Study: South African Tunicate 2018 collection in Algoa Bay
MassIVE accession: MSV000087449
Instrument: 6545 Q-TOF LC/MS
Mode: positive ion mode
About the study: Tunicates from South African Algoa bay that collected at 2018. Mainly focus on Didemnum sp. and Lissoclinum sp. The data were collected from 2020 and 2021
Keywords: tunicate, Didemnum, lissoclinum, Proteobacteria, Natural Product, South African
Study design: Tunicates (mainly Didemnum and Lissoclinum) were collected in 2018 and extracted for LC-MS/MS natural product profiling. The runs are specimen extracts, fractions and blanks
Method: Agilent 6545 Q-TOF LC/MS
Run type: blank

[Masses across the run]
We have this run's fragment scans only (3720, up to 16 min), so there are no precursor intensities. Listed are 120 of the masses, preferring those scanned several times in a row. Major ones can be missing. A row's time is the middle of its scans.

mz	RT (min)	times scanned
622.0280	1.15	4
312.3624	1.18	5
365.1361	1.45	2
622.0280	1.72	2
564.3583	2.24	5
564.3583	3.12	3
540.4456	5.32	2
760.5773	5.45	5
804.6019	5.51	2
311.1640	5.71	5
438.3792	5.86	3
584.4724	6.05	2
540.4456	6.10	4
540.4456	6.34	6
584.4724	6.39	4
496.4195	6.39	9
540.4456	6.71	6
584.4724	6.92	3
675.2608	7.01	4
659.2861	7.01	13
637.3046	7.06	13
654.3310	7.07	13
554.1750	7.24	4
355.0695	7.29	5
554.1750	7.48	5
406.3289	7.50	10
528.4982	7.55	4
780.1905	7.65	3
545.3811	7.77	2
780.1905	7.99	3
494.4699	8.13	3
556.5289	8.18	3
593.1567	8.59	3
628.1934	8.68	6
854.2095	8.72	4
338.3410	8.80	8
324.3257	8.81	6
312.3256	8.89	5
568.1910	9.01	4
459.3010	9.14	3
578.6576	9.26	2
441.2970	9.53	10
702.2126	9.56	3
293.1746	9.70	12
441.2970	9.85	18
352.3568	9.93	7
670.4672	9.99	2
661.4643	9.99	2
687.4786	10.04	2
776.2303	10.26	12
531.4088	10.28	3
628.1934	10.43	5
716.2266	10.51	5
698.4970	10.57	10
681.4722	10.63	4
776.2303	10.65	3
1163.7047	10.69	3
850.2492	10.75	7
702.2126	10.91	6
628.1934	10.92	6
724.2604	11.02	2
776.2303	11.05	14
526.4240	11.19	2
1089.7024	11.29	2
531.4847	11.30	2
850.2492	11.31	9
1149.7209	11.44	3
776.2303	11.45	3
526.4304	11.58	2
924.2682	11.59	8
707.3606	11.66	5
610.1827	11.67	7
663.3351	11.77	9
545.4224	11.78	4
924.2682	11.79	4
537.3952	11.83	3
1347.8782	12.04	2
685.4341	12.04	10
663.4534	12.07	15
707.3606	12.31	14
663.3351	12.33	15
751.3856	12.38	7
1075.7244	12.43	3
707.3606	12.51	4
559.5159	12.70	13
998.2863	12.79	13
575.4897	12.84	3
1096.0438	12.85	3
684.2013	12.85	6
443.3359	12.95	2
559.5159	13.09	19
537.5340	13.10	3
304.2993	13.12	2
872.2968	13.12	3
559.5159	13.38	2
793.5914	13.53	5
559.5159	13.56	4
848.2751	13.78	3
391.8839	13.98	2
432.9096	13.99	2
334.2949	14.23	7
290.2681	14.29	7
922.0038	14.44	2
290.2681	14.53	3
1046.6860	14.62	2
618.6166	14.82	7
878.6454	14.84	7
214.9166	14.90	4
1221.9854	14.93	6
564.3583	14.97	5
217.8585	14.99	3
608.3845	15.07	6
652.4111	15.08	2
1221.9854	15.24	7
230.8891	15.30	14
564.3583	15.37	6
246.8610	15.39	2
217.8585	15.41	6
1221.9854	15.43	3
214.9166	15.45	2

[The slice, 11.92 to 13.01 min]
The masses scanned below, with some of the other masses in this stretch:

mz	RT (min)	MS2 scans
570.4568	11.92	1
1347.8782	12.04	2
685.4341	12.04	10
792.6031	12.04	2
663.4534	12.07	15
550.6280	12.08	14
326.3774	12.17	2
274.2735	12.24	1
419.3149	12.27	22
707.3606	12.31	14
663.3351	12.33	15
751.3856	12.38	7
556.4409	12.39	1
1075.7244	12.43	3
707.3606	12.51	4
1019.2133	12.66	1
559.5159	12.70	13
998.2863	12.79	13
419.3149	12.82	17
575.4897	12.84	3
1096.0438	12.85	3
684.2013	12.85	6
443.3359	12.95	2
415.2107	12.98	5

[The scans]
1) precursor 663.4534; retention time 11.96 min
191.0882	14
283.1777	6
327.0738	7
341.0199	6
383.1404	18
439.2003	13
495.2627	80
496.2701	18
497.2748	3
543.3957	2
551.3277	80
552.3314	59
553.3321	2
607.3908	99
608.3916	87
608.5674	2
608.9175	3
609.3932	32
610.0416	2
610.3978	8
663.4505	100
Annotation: Likely formula C42H63O4P ([M+H]+, ion C42H64O4P+). This scan alone may not settle the call.
Annotated peaks:
383.1404 = C22H24O4P+
495.2627 = C30H40O4P+ (loss of C12H24)
551.3277 = C34H48O4P+ (loss of C8H16)
607.3908 = C38H56O4P+ (loss of C4H8)
663.4505 = C42H64O4P+ precursor

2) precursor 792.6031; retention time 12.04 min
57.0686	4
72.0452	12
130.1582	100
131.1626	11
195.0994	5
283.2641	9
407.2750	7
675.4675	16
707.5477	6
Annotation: By mass alone: 130.1582 C8H20N+, 72.0452 C3H6NO+. No confident formula. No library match.

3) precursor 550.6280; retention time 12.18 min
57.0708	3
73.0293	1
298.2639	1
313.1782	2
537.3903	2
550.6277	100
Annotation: Ion formula probably C38H80N+.

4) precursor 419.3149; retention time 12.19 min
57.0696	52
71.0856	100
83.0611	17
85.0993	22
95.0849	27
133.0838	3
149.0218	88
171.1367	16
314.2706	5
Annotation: [M+H]+ of C26H42O4; probably Diisononyl phthalate, CC(C)CCCCCCOC(=O)c1ccccc1C(=O)OCCCCCCC(C)C or a near isomer. Likely class: Benzene and substituted derivatives. This scan alone may not settle the call.
Structure candidates for C26H42O4 [M+H]+, most likely first:
Diisononyl phthalate, CC(C)CCCCCCOC(=O)c1ccccc1C(=O)OCCCCCCC(C)C 0.31
Dinonyl phthalate, CCCCCCCCCOC(=O)c1ccccc1C(=O)OCCCCCCCCC 0.04
Bis(3,5,5-trimethylhexyl) phthalate, CC(CCOC(=O)c1ccccc1C(=O)OCCC(C)CC(C)(C)C)CC(C)(C)C 0.04
Octyl decyl phthalate, CCCCCCCCCCOC(=O)c1ccccc1C(=O)OCCCCCCCC 0.04
none of these 0.57
Annotated peaks:
57.0696 = C4H9+
71.0856 = C5H11+
95.0849 = C7H11+

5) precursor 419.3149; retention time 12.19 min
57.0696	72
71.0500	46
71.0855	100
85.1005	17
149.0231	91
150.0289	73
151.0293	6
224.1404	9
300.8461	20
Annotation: By mass alone: 150.0289 C6H4N3O2+, 85.1005 C6H13+, 71.0855 C5H11+, 57.0696 C4H9+. No confident formula. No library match.

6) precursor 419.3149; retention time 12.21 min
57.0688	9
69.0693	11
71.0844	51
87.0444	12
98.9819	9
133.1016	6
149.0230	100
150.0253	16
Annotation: By mass alone: 133.1016 C10H13+, 87.0444 C4H7O2+, 69.0693 C5H9+. No confident formula. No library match.

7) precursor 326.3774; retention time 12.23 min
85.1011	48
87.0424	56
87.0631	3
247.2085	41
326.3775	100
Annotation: Ion formula probably C22H48N+. This scan alone may not settle the call.

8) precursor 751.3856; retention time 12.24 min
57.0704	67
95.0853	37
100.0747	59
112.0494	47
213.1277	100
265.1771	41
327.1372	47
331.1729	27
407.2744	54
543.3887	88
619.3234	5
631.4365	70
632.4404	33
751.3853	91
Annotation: By mass alone: 95.0853 C7H11+, 57.0704 C4H9+. No confident formula. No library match.

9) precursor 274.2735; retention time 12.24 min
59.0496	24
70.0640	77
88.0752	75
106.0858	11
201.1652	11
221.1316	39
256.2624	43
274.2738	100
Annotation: Likely formula C16H35NO2 ([M+H]+, ion C16H36NO2+).
Structure candidates, most likely first:
Lauryldiethanolamine, CCCCCCCCCCCCN(CCO)CCO as [M+H]+ 0.30
Palmitic acid, CCCCCCCCCCCCCCCC(=O)O as [M+NH4]+ 0.12
none of these 0.58
Annotated peaks:
59.0496 = C3H7O+
88.0752 = C4H10NO+ (loss of C12H26O)
106.0858 = C4H12NO2+ (loss of C12H24)
256.2624 = C16H34NO+ (loss of H2O)
274.2738 = C16H36NO2+ precursor

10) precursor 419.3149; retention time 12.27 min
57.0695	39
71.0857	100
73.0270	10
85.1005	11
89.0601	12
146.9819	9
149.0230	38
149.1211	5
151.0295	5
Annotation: Tentative formulas, best first: C26H43O4+ 0.86. If C26H43O4+: fragment formulas: 149.0230 C8H5O3+, 85.1005 C6H13+, 71.0857 C5H11+, 57.0695 C4H9+. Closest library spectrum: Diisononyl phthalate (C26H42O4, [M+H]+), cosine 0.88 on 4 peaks; too weak to name it.

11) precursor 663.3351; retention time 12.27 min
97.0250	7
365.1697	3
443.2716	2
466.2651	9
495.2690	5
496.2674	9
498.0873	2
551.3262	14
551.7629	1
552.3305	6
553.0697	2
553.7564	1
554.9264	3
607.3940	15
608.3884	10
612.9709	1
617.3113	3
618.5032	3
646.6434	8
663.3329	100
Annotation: Ion formula probably C31H47N6O10+. The call may need more than this one scan.

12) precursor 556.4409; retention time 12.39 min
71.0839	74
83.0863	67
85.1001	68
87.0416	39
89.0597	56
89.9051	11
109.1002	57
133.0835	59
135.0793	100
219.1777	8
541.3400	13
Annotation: Composition C28H62NO9+; not identified further.

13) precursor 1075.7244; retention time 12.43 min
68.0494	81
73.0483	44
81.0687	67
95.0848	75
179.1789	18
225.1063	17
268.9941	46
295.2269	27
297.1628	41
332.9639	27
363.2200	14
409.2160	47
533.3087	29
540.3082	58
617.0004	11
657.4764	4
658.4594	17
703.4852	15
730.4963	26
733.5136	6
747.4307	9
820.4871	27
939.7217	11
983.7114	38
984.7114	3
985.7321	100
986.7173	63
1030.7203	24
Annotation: By mass alone: 95.0848 C7H11+, 68.0494 C4H6N+. No confident formula. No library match.

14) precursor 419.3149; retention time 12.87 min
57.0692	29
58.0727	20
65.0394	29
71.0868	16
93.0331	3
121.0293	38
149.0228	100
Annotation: Neutral formula C26H42O4 ([M+H]+); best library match Diisononyl phthalate, SMILES CC(C)CCCCCCOC(=O)c1ccccc1C(=O)OCCCCCCC(C)C. Regioisomers cannot be ruled out by MS2. Belongs to Benzenoids > Benzene and substituted derivatives.
Annotated peaks:
57.0692 = C4H9+
65.0394 = C5H5+
93.0331 = C6H5O+
149.0228 = C8H5O3+

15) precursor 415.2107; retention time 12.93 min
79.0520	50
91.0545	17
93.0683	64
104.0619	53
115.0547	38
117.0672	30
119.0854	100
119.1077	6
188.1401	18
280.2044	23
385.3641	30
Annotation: Composition C24H31O6+; not identified further.
Structure candidates, most likely first:
Schizandrin, COc1cc2c(c(OC)c1OC)-c1c(cc(OC)c(OC)c1OC)CC(C)(O)C(C)C2 as [M+H-H2O]+ 0.20
CCc1ccc(C2OC3COC(c4ccc(CC)cc4)OC3C(C(O)CO)O2)cc1 as [M+H]+ 0.05
none of these 0.75
Annotated peaks:
91.0545 = C7H7+
104.0619 = C8H8+•
115.0547 = C9H7+
119.0854 = C9H11+

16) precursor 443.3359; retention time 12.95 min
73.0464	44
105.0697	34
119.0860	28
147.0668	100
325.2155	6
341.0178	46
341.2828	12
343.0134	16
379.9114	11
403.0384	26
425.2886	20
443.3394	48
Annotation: By mass alone: 119.0860 C9H11+, 105.0697 C8H9+. No confident formula. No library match.

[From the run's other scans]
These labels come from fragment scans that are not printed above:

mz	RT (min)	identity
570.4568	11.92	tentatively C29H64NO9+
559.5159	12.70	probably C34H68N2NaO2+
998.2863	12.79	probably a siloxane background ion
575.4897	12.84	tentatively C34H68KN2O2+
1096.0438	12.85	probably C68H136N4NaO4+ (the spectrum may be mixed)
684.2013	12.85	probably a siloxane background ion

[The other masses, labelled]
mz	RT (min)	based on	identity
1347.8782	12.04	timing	probably [2M+Na]+ of the molecule that gives 663.4534 (C42H63O4P)
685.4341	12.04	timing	probably [M+Na]+ of the molecule that gives 663.4534 (C42H63O4P)
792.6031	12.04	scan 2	not assigned
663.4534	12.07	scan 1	probably C42H63O4P [M+H]+
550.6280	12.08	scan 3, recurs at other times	tentatively C38H80N+ (perhaps background, or a peak's tail)
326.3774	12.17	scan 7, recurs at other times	tentatively C22H48N+ (perhaps background, or a peak's tail)
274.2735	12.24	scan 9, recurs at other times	probably C16H35NO2 [M+H]+ (perhaps background, or a peak's tail)
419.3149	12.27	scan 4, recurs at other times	likely Diisononyl phthalate or an isomer, C26H42O4 [M+H]+, usually a lab contaminant (perhaps background, or a peak's tail)
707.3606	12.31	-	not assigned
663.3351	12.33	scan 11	tentatively C31H47N6O10+
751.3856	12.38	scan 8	not assigned
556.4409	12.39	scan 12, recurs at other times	probably C28H62NO9+ (perhaps background, or a peak's tail)
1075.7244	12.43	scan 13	not assigned
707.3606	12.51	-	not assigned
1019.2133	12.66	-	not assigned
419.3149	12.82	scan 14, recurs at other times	putatively Diisononyl phthalate or an isomer, C26H42O4 [M+H]+, usually a lab contaminant (perhaps background, or a peak's tail)
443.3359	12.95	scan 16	not assigned
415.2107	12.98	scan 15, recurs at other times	C24H31O6+ (perhaps background, or a peak's tail)

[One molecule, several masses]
- At 12.07 min, 3 masses probably come from one molecule, C42H63O4P: 663.4534 [M+H]+, 685.4341 [M+Na]+ and 1347.8782 [2M+Na]+.